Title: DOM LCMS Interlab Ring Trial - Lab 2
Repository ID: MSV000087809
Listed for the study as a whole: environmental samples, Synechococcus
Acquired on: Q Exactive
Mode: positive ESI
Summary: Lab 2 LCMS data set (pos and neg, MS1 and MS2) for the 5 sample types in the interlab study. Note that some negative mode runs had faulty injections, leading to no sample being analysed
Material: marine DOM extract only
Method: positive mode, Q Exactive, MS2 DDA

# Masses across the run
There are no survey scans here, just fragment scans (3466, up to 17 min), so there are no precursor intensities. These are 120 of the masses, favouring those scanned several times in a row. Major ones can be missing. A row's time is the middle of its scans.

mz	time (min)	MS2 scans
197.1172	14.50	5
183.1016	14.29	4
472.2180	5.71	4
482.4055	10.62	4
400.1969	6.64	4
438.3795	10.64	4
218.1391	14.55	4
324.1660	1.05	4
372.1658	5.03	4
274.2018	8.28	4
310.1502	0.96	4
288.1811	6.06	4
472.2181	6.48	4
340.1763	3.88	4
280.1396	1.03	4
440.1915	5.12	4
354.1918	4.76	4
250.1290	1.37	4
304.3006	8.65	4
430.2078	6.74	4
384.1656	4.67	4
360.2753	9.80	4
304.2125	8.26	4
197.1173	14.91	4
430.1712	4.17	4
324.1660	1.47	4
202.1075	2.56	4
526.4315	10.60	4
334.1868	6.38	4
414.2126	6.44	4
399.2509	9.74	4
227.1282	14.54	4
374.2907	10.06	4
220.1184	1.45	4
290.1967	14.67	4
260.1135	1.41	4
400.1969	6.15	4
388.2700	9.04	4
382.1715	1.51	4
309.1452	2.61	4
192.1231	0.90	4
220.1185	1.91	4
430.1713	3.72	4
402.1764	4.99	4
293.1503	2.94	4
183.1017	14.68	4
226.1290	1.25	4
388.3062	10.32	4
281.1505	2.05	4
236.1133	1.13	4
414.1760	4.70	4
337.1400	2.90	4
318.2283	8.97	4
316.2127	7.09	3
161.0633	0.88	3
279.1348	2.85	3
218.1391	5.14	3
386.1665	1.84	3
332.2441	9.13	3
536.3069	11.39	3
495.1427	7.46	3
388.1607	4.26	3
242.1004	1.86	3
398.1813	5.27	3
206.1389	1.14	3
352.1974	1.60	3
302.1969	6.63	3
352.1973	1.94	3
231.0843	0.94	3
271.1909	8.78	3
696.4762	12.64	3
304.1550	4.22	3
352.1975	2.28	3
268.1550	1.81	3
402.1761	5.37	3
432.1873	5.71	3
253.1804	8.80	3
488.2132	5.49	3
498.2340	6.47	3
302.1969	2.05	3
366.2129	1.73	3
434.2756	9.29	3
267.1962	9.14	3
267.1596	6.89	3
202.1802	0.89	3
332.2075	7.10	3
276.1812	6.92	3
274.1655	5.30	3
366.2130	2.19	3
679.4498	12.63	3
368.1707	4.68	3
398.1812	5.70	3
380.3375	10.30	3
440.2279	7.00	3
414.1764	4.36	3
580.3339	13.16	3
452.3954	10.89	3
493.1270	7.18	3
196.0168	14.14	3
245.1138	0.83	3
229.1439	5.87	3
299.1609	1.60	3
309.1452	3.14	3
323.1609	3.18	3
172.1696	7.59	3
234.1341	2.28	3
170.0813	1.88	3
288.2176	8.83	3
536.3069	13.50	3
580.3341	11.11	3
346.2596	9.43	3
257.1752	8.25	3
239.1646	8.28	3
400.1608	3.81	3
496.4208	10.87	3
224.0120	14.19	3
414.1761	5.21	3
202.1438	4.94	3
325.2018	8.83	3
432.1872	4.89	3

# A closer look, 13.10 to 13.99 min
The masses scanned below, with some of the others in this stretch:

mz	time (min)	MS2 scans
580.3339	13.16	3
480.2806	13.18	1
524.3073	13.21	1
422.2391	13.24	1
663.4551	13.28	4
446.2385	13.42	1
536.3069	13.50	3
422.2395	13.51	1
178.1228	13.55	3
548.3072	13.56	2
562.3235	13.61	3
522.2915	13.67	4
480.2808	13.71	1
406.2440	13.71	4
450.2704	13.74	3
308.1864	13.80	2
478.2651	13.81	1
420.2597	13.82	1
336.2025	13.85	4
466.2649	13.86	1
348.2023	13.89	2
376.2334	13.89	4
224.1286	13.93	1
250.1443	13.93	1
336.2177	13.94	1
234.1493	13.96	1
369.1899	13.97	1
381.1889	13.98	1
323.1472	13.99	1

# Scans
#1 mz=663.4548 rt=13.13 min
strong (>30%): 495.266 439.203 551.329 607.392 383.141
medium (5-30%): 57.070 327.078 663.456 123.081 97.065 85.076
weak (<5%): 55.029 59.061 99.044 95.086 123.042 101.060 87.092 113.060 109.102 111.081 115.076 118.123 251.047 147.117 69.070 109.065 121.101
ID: The ion is C42H64O4P+. Confidence 1.00. Likely class: Organic phosphoric acids and derivatives.
Fragment ions:
- 57.070 C4H9+
- 97.065 C6H9O+
- 327.078 C18H16O4P+
- 383.141 C22H24O4P+
- 439.203 C26H32O4P+
- 495.266 C30H40O4P+ (loss of C12H24)
- 551.329 C34H48O4P+ (loss of C8H16)
- 607.392 C38H56O4P+ (loss of C4H8)
- 663.456 C42H64O4P+ (precursor)

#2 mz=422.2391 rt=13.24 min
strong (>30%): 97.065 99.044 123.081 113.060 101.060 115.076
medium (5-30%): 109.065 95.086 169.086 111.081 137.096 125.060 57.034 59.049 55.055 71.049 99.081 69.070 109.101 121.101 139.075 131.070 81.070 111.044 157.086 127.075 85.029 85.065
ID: C19H36NO9+; most likely C19H32O9 as [M+NH4]+. No structure assigned. Confidence 0.82.
Fragment ions:
- 55.055 C4H7+
- 57.034 C3H5O+
- 59.049 C3H7O+
- 69.070 C5H9+
- 71.049 C4H7O+
- 81.070 C6H9+
- 85.029 C4H5O2+
- 85.065 C5H9O+
- 95.086 C7H11+
- 97.065 C6H9O+
- 99.044 C5H7O2+
- 99.081 C6H11O+
- 101.060 C5H9O2+
- 109.065 C7H9O+
- 109.101 C8H13+
- 111.044 C6H7O2+
- 111.081 C7H11O+
- 113.060 C6H9O2+
- 115.076 C6H11O2+
- 125.060 C7H9O2+
- 127.075 C7H11O2+
- 131.070 C6H11O3+
- 139.075 C8H11O2+
- 157.086 C8H13O3+
- 169.086 C9H13O3+

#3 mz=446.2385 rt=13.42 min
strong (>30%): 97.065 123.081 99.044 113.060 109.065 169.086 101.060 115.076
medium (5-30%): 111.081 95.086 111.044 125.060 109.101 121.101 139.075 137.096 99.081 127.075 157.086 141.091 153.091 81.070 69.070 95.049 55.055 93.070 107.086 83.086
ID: C21H36NO9+; most likely C21H32O9 as [M+NH4]+. No structure assigned. Confidence 0.89.
Fragment ions:
- 55.055 C4H7+
- 69.070 C5H9+
- 81.070 C6H9+
- 83.086 C6H11+
- 93.070 C7H9+
- 95.049 C6H7O+
- 95.086 C7H11+
- 97.065 C6H9O+
- 99.044 C5H7O2+
- 99.081 C6H11O+
- 101.060 C5H9O2+
- 107.086 C8H11+
- 109.065 C7H9O+
- 109.101 C8H13+
- 111.044 C6H7O2+
- 111.081 C7H11O+
- 113.060 C6H9O2+
- 115.076 C6H11O2+
- 125.060 C7H9O2+
- 127.075 C7H11O2+
- 139.075 C8H11O2+
- 141.091 C8H13O2+
- 153.091 C9H13O2+
- 157.086 C8H13O3+
- 169.086 C9H13O3+

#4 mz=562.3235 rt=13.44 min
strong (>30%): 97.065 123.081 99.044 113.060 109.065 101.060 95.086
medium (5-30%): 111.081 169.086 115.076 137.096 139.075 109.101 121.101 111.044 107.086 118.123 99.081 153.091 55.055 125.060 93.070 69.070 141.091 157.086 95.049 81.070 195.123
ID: Ion formula probably C27H48NO11+. This ion alone may not settle the call. Confidence 0.69.
Fragment ions:
- 55.055 C4H7+
- 69.070 C5H9+
- 81.070 C6H9+
- 93.070 C7H9+
- 95.049 C6H7O+
- 95.086 C7H11+
- 97.065 C6H9O+
- 99.044 C5H7O2+
- 99.081 C6H11O+
- 101.060 C5H9O2+
- 107.086 C8H11+
- 109.065 C7H9O+
- 109.101 C8H13+
- 111.044 C6H7O2+
- 111.081 C7H11O+
- 113.060 C6H9O2+
- 115.076 C6H11O2+
- 118.123 C6H16NO+
- 125.060 C7H9O2+
- 139.075 C8H11O2+
- 141.091 C8H13O2+
- 153.091 C9H13O2+
- 157.086 C8H13O3+
- 169.086 C9H13O3+
- 195.123 C8H19O5+

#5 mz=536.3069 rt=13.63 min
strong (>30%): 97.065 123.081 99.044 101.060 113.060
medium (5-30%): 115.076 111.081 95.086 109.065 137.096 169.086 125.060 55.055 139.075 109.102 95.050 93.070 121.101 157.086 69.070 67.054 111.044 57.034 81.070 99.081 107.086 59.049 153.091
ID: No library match. Tentative formulas, best first: C25H46NO11+ 0.87; C29H46NO6S+ 0.11. Top candidate: [M+NH4]+ of C25H42O11. If C25H46NO11+: assigned product ions: 169.086 C9H13O3+, 157.086 C8H13O3+, 153.091 C9H13O2+, 139.075 C8H11O2+, 125.060 C7H9O2+, 115.076 C6H11O2+, 113.060 C6H9O2+, 111.081 C7H11O+, 111.044 C6H7O2+, 109.102 C8H13+, 109.065 C7H9O+, 107.086 C8H11+, 101.060 C5H9O2+, 99.081 C6H11O+, 99.044 C5H7O2+, 97.065 C6H9O+, 95.086 C7H11+, 95.050 C6H7O+, 93.070 C7H9+, 81.070 C6H9+, 69.070 C5H9+, 67.054 C5H7+, 59.049 C3H7O+, 57.034 C3H5O+, 55.055 C4H7+.

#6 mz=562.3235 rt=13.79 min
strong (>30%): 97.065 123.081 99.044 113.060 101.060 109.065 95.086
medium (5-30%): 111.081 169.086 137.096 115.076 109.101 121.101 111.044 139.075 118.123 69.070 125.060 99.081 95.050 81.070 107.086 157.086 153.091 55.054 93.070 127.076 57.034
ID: Ion formula probably C27H48NO11+. This ion alone may not settle the call. Confidence 0.59.
Fragment ions:
- 55.054 C4H7+
- 57.034 C3H5O+
- 69.070 C5H9+
- 81.070 C6H9+
- 93.070 C7H9+
- 95.050 C6H7O+
- 95.086 C7H11+
- 97.065 C6H9O+
- 99.044 C5H7O2+
- 99.081 C6H11O+
- 101.060 C5H9O2+
- 107.086 C8H11+
- 109.065 C7H9O+
- 109.101 C8H13+
- 111.044 C6H7O2+
- 111.081 C7H11O+
- 113.060 C6H9O2+
- 115.076 C6H11O2+
- 118.123 C6H16NO+
- 125.060 C7H9O2+
- 127.076 C7H11O2+
- 139.075 C8H11O2+
- 153.091 C9H13O2+
- 157.086 C8H13O3+
- 169.086 C9H13O3+

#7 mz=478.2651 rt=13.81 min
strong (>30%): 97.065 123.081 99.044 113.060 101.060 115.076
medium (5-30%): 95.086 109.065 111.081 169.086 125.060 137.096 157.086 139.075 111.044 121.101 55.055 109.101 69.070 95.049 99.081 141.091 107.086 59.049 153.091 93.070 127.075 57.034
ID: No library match. Tentative formulas, best first: C22H40NO10+ 0.89. Top candidate: [M+NH4]+ of C22H36O10. If C22H40NO10+: peaks explained: 169.086 C9H13O3+, 157.086 C8H13O3+, 153.091 C9H13O2+, 141.091 C8H13O2+, 139.075 C8H11O2+, 127.075 C7H11O2+, 125.060 C7H9O2+, 115.076 C6H11O2+, 113.060 C6H9O2+, 111.081 C7H11O+, 111.044 C6H7O2+, 109.101 C8H13+, 109.065 C7H9O+, 107.086 C8H11+, 101.060 C5H9O2+, 99.081 C6H11O+, 99.044 C5H7O2+, 97.065 C6H9O+, 95.086 C7H11+, 95.049 C6H7O+, 93.070 C7H9+, 69.070 C5H9+, 59.049 C3H7O+, 57.034 C3H5O+, 55.055 C4H7+.

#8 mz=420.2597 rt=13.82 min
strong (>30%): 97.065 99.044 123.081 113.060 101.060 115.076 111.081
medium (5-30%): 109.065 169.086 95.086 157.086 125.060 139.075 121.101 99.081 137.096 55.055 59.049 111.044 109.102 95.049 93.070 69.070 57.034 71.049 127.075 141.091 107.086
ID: C20H38NO8+; most likely C20H34O8 as [M+NH4]+. No structure assigned. Confidence 0.94.
Fragment ions:
- 55.055 C4H7+
- 57.034 C3H5O+
- 59.049 C3H7O+
- 69.070 C5H9+
- 71.049 C4H7O+
- 93.070 C7H9+
- 95.049 C6H7O+
- 95.086 C7H11+
- 97.065 C6H9O+
- 99.044 C5H7O2+
- 99.081 C6H11O+
- 101.060 C5H9O2+
- 107.086 C8H11+
- 109.065 C7H9O+
- 109.102 C8H13+
- 111.044 C6H7O2+
- 111.081 C7H11O+
- 113.060 C6H9O2+
- 115.076 C6H11O2+
- 125.060 C7H9O2+
- 127.075 C7H11O2+
- 139.075 C8H11O2+
- 141.091 C8H13O2+
- 157.086 C8H13O3+
- 169.086 C9H13O3+

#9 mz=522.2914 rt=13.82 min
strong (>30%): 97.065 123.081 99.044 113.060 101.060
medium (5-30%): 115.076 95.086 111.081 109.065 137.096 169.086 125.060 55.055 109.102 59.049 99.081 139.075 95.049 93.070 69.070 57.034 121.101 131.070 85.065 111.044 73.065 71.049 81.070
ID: Best formula C24H40O11 as [M+NH4]+; not identified further.
Fragment ions:
- 55.055 C4H7+
- 57.034 C3H5O+
- 59.049 C3H7O+
- 69.070 C5H9+
- 71.049 C4H7O+
- 73.065 C4H9O+
- 81.070 C6H9+
- 85.065 C5H9O+
- 93.070 C7H9+
- 95.049 C6H7O+
- 95.086 C7H11+
- 97.065 C6H9O+
- 99.044 C5H7O2+
- 99.081 C6H11O+
- 101.060 C5H9O2+
- 109.065 C7H9O+
- 109.102 C8H13+
- 111.044 C6H7O2+
- 111.081 C7H11O+
- 113.060 C6H9O2+
- 115.076 C6H11O2+
- 125.060 C7H9O2+
- 131.070 C6H11O3+
- 139.075 C8H11O2+
- 169.086 C9H13O3+

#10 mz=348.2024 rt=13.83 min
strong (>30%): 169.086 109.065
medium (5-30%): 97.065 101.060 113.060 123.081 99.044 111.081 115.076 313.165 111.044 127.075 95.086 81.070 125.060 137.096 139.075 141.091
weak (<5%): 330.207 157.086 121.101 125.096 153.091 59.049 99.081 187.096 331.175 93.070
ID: C16H30NO7+; most likely C16H26O7 as [M+NH4]+. No structure assigned. Confidence 0.96.
Fragment ions:
- 59.049 C3H7O+
- 81.070 C6H9+
- 93.070 C7H9+
- 95.086 C7H11+
- 97.065 C6H9O+
- 99.044 C5H7O2+
- 99.081 C6H11O+
- 101.060 C5H9O2+
- 109.065 C7H9O+
- 111.044 C6H7O2+
- 111.081 C7H11O+
- 113.060 C6H9O2+
- 115.076 C6H11O2+
- 125.060 C7H9O2+
- 125.096 C8H13O+
- 127.075 C7H11O2+
- 139.075 C8H11O2+
- 141.091 C8H13O2+
- 153.091 C9H13O2+ (loss of C7H17NO5)
- 157.086 C8H13O3+ (loss of C8H17NO4)
- 169.086 C9H13O3+ (loss of C7H17NO4)
- 187.096 C9H15O4+ (loss of C7H15NO3)
- 313.165 C16H25O6+ (loss of H2O + NH3)
- 331.175 C16H27O7+ (loss of NH3)

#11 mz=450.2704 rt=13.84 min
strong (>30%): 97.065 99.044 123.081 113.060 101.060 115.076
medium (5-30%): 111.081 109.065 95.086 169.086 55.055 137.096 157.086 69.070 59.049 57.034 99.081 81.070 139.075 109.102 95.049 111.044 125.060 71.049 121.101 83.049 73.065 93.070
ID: C21H40NO9+; most likely C21H36O9 as [M+NH4]+. No structure assigned. Confidence 0.97.
Fragment ions:
- 55.055 C4H7+
- 57.034 C3H5O+
- 59.049 C3H7O+
- 69.070 C5H9+
- 71.049 C4H7O+
- 73.065 C4H9O+
- 81.070 C6H9+
- 83.049 C5H7O+
- 93.070 C7H9+
- 95.049 C6H7O+
- 95.086 C7H11+
- 97.065 C6H9O+
- 99.044 C5H7O2+
- 99.081 C6H11O+
- 101.060 C5H9O2+
- 109.065 C7H9O+
- 109.102 C8H13+
- 111.044 C6H7O2+
- 111.081 C7H11O+
- 113.060 C6H9O2+
- 115.076 C6H11O2+
- 125.060 C7H9O2+
- 139.075 C8H11O2+
- 157.086 C8H13O3+
- 169.086 C9H13O3+

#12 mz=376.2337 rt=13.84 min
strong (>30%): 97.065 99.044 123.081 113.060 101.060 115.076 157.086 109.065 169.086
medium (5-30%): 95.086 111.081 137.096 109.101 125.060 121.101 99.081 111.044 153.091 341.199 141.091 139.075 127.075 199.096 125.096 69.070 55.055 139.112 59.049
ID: C18H34NO7+; most likely C18H30O7 as [M+NH4]+. No structure assigned. Confidence 0.96.
Fragment ions:
- 55.055 C4H7+
- 59.049 C3H7O+
- 69.070 C5H9+
- 95.086 C7H11+
- 97.065 C6H9O+
- 99.044 C5H7O2+
- 99.081 C6H11O+
- 101.060 C5H9O2+
- 109.065 C7H9O+
- 109.101 C8H13+
- 111.044 C6H7O2+
- 111.081 C7H11O+
- 113.060 C6H9O2+
- 115.076 C6H11O2+
- 125.060 C7H9O2+
- 125.096 C8H13O+
- 127.075 C7H11O2+
- 139.075 C8H11O2+
- 139.112 C9H15O+
- 141.091 C8H13O2+
- 153.091 C9H13O2+
- 157.086 C8H13O3+
- 169.086 C9H13O3+
- 199.096 C10H15O4+ (loss of C8H19NO3)

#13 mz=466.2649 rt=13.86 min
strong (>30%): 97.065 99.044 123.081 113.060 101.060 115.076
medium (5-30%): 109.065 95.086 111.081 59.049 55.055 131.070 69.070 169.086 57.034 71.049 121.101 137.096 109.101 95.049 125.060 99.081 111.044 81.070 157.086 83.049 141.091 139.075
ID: C21H40NO10+; most likely C21H36O10 as [M+NH4]+. No structure assigned. Confidence 0.90.
Fragment ions:
- 55.055 C4H7+
- 57.034 C3H5O+
- 59.049 C3H7O+
- 69.070 C5H9+
- 71.049 C4H7O+
- 81.070 C6H9+
- 83.049 C5H7O+
- 95.049 C6H7O+
- 95.086 C7H11+
- 97.065 C6H9O+
- 99.044 C5H7O2+
- 99.081 C6H11O+
- 101.060 C5H9O2+
- 109.065 C7H9O+
- 109.101 C8H13+
- 111.044 C6H7O2+
- 111.081 C7H11O+
- 113.060 C6H9O2+
- 115.076 C6H11O2+
- 125.060 C7H9O2+
- 131.070 C6H11O3+
- 139.075 C8H11O2+
- 141.091 C8H13O2+
- 157.086 C8H13O3+
- 169.086 C9H13O3+

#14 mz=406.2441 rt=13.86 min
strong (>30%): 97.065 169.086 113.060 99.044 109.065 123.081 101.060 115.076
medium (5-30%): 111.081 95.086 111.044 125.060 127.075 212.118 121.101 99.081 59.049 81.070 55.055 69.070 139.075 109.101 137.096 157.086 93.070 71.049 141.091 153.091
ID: C19H36NO8+; most likely C19H32O8 as [M+NH4]+. No structure assigned. Confidence 0.90.
Fragment ions:
- 55.055 C4H7+
- 59.049 C3H7O+
- 69.070 C5H9+
- 71.049 C4H7O+
- 81.070 C6H9+
- 93.070 C7H9+
- 95.086 C7H11+
- 97.065 C6H9O+
- 99.044 C5H7O2+
- 99.081 C6H11O+
- 101.060 C5H9O2+
- 109.065 C7H9O+
- 109.101 C8H13+
- 111.044 C6H7O2+
- 111.081 C7H11O+
- 113.060 C6H9O2+
- 115.076 C6H11O2+
- 125.060 C7H9O2+
- 127.075 C7H11O2+
- 139.075 C8H11O2+
- 141.091 C8H13O2+
- 153.091 C9H13O2+
- 157.086 C8H13O3+
- 169.086 C9H13O3+

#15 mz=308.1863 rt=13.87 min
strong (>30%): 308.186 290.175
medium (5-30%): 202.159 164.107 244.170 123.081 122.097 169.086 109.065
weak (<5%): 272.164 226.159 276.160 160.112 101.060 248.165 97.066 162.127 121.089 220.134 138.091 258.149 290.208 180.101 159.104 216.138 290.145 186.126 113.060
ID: C17H26NO4+; most likely C17H25NO4 as [M+H]+. No structure assigned. Confidence 0.97.
Fragment ions:
- 101.060 C5H9O2+
- 109.065 C7H9O+ (loss of C10H17NO3)
- 122.097 C8H12N+ (loss of C9H14O4)
- 138.091 C8H12NO+ (loss of C9H14O3)
- 160.112 C11H14N+ (loss of C6H12O4)
- 162.127 C11H16N+ (loss of C6H10O4)
- 164.107 C10H14NO+ (loss of C7H12O3)
- 169.086 C9H13O3+ (loss of C8H13NO)
- 202.159 C14H20N+ (loss of C3H6O4)
- 220.134 C13H18NO2+ (loss of C4H8O2)
- 226.159 C16H20N+
- 244.170 C16H22NO+ (loss of CH2O2 + H2O)
- 248.165 C15H22NO2+ (loss of C2H4O2)
- 258.149 C16H20NO2+
- 272.164 C17H22NO2+ (loss of 2 H2O)
- 276.160 C16H22NO3+ (loss of CH4O)
- 290.175 C17H24NO3+ (loss of H2O)
- 308.186 C17H26NO4+ (precursor)

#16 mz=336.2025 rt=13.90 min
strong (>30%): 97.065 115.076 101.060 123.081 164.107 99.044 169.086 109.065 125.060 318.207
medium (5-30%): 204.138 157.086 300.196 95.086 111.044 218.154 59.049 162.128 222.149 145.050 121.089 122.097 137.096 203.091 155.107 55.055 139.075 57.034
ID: The ion is C15H30NO7+. Confidence 0.98.
Fragment ions:
- 55.055 C4H7+
- 57.034 C3H5O+
- 59.049 C3H7O+
- 95.086 C7H11+
- 97.065 C6H9O+
- 99.044 C5H7O2+
- 101.060 C5H9O2+
- 109.065 C7H9O+
- 111.044 C6H7O2+
- 115.076 C6H11O2+
- 125.060 C7H9O2+
- 139.075 C8H11O2+
- 145.050 C6H9O4+ (loss of C9H21NO3)
- 155.107 C9H15O2+ (loss of C6H15NO5)
- 157.086 C8H13O3+ (loss of C7H17NO4)
- 162.128 C11H16N+
- 164.107 C10H14NO+
- 169.086 C9H13O3+
- 203.091 C9H15O5+ (loss of C6H15NO2)
- 204.138 C13H18NO+
- 218.154 C14H20NO+
- 222.149 C13H20NO2+

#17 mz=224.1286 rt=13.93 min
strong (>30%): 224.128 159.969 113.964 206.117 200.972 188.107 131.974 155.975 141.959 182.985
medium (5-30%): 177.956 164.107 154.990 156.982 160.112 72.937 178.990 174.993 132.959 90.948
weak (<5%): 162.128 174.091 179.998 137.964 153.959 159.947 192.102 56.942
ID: Ion formula probably C12H18NO3+. Much of the strong signal is not assigned to this ion.

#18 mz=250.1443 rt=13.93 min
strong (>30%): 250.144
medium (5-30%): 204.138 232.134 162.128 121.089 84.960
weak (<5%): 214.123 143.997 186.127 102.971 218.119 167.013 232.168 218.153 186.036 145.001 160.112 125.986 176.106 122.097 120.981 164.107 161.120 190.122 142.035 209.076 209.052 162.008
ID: The ion is C14H20NO3+. Confidence 1.00.
Fragment ions:
- 122.097 C8H12N+ (loss of C6H8O3)
- 160.112 C11H14N+ (loss of C3H6O3)
- 162.128 C11H16N+ (loss of C3H4O3)
- 164.107 C10H14NO+ (loss of C4H6O2)
- 176.106 C11H14NO+ (loss of C3H6O2)
- 186.127 C13H16N+ (loss of CH2O2 + H2O)
- 204.138 C13H18NO+ (loss of CH2O2)
- 214.123 C14H16NO+ (loss of 2 H2O)
- 218.119 C13H16NO2+ (loss of CH4O)
- 232.134 C14H18NO2+ (loss of H2O)
- 250.144 C14H20NO3+ (precursor)

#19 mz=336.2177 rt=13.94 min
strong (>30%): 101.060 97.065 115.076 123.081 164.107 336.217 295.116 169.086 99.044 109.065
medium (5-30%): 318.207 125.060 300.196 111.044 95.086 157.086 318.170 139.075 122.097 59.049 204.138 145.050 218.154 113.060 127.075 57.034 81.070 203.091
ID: C19H30NO4+; most likely C19H29NO4 as [M+H]+. No structure assigned. Confidence 0.76.
Fragment ions:
- 57.034 C3H5O+
- 59.049 C3H7O+
- 81.070 C6H9+
- 95.086 C7H11+
- 97.065 C6H9O+
- 99.044 C5H7O2+
- 101.060 C5H9O2+
- 109.065 C7H9O+
- 111.044 C6H7O2+
- 113.060 C6H9O2+
- 115.076 C6H11O2+
- 122.097 C8H12N+
- 125.060 C7H9O2+
- 127.075 C7H11O2+
- 139.075 C8H11O2+ (loss of C11H19NO2)
- 145.050 C6H9O4+ (loss of C13H21N)
- 157.086 C8H13O3+ (loss of C11H17NO)
- 164.107 C10H14NO+ (loss of C9H16O3)
- 169.086 C9H13O3+ (loss of C10H17NO)
- 204.138 C13H18NO+ (loss of C6H12O3)
- 218.154 C14H20NO+ (loss of C5H10O3)
- 300.196 C19H26NO2+ (loss of 2 H2O)
- 318.207 C19H28NO3+ (loss of H2O)
- 336.217 C19H30NO4+ (precursor)

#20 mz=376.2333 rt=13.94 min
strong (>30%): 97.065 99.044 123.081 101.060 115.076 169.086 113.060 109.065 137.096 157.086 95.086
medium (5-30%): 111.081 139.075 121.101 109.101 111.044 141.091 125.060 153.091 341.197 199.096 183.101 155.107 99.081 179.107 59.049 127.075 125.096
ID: C18H34NO7+; most likely C18H30O7 as [M+NH4]+. No structure assigned. Confidence 0.95.
Fragment ions:
- 59.049 C3H7O+
- 95.086 C7H11+
- 97.065 C6H9O+
- 99.044 C5H7O2+
- 99.081 C6H11O+
- 101.060 C5H9O2+
- 109.065 C7H9O+
- 109.101 C8H13+
- 111.044 C6H7O2+
- 111.081 C7H11O+
- 113.060 C6H9O2+
- 115.076 C6H11O2+
- 125.060 C7H9O2+
- 125.096 C8H13O+
- 127.075 C7H11O2+
- 139.075 C8H11O2+
- 141.091 C8H13O2+
- 153.091 C9H13O2+
- 155.107 C9H15O2+
- 157.086 C8H13O3+
- 169.086 C9H13O3+
- 179.107 C11H15O2+
- 183.101 C10H15O3+ (loss of C8H19NO4)
- 199.096 C10H15O4+ (loss of C8H19NO3)
- 341.197 C18H29O6+ (loss of H2O + NH3)

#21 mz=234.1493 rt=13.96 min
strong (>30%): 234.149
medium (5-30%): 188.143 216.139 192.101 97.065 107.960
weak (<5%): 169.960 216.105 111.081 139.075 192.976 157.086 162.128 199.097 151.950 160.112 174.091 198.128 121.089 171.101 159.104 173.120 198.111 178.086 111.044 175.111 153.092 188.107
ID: The ion is C14H20NO2+. Confidence 0.99.
Fragment ions:
- 97.065 C6H9O+ (loss of C8H11NO)
- 111.044 C6H7O2+ (loss of C8H13N)
- 111.081 C7H11O+ (loss of C7H9NO)
- 139.075 C8H11O2+ (loss of C6H9N)
- 153.092 C9H13O2+ (loss of C5H7N)
- 160.112 C11H14N+ (loss of C3H6O2)
- 162.128 C11H16N+ (loss of C3H4O2)
- 174.091 C11H12NO+ (loss of C3H8O)
- 175.111 C12H15O+ (loss of C2H5NO)
- 178.086 C10H12NO2+ (loss of C4H8)
- 188.107 C12H14NO+ (loss of C2H6O)
- 188.143 C13H18N+ (loss of CH2O2)
- 192.101 C11H14NO2+ (loss of C3H6)
- 198.128 C14H16N+ (loss of 2 H2O)
- 216.139 C14H18NO+ (loss of H2O)
- 234.149 C14H20NO2+ (precursor)

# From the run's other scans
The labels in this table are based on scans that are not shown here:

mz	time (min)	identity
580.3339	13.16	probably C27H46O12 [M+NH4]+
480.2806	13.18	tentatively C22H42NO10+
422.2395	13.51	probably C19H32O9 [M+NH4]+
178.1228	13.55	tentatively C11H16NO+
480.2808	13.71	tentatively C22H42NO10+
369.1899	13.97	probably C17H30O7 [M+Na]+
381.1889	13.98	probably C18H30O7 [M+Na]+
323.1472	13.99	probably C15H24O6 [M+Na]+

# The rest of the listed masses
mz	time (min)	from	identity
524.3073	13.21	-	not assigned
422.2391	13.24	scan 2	probably C19H32O9 [M+NH4]+
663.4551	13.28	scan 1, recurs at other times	C42H64O4P+ (perhaps background, or a peak's tail)
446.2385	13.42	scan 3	probably C21H32O9 [M+NH4]+
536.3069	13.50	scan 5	not assigned
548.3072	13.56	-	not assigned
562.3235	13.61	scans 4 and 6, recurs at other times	tentatively C27H48NO11+ (perhaps background, or a peak's tail)
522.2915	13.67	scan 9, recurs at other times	probably C24H40O11 [M+NH4]+ (perhaps background, or a peak's tail)
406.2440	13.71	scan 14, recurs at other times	probably C19H32O8 [M+NH4]+ (perhaps background, or a peak's tail)
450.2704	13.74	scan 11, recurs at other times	probably C21H36O9 [M+NH4]+ (perhaps background, or a peak's tail)
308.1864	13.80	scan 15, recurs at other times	probably C17H25NO4 [M+H]+ (perhaps background, or a peak's tail)
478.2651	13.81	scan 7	not assigned
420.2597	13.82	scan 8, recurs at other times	probably C20H34O8 [M+NH4]+ (perhaps background, or a peak's tail)
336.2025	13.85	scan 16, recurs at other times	C15H30NO7+ (perhaps background, or a peak's tail)
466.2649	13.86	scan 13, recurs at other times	probably C21H36O10 [M+NH4]+ (perhaps background, or a peak's tail)
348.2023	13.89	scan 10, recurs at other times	probably C16H26O7 [M+NH4]+ (perhaps background, or a peak's tail)
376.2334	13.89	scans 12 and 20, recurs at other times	probably C18H30O7 [M+NH4]+ (perhaps background, or a peak's tail)
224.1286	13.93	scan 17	tentatively C12H18NO3+ (the spectrum may be mixed)
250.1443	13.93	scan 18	C14H20NO3+
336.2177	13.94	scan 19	probably C19H29NO4 [M+H]+
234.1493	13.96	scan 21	C14H20NO2+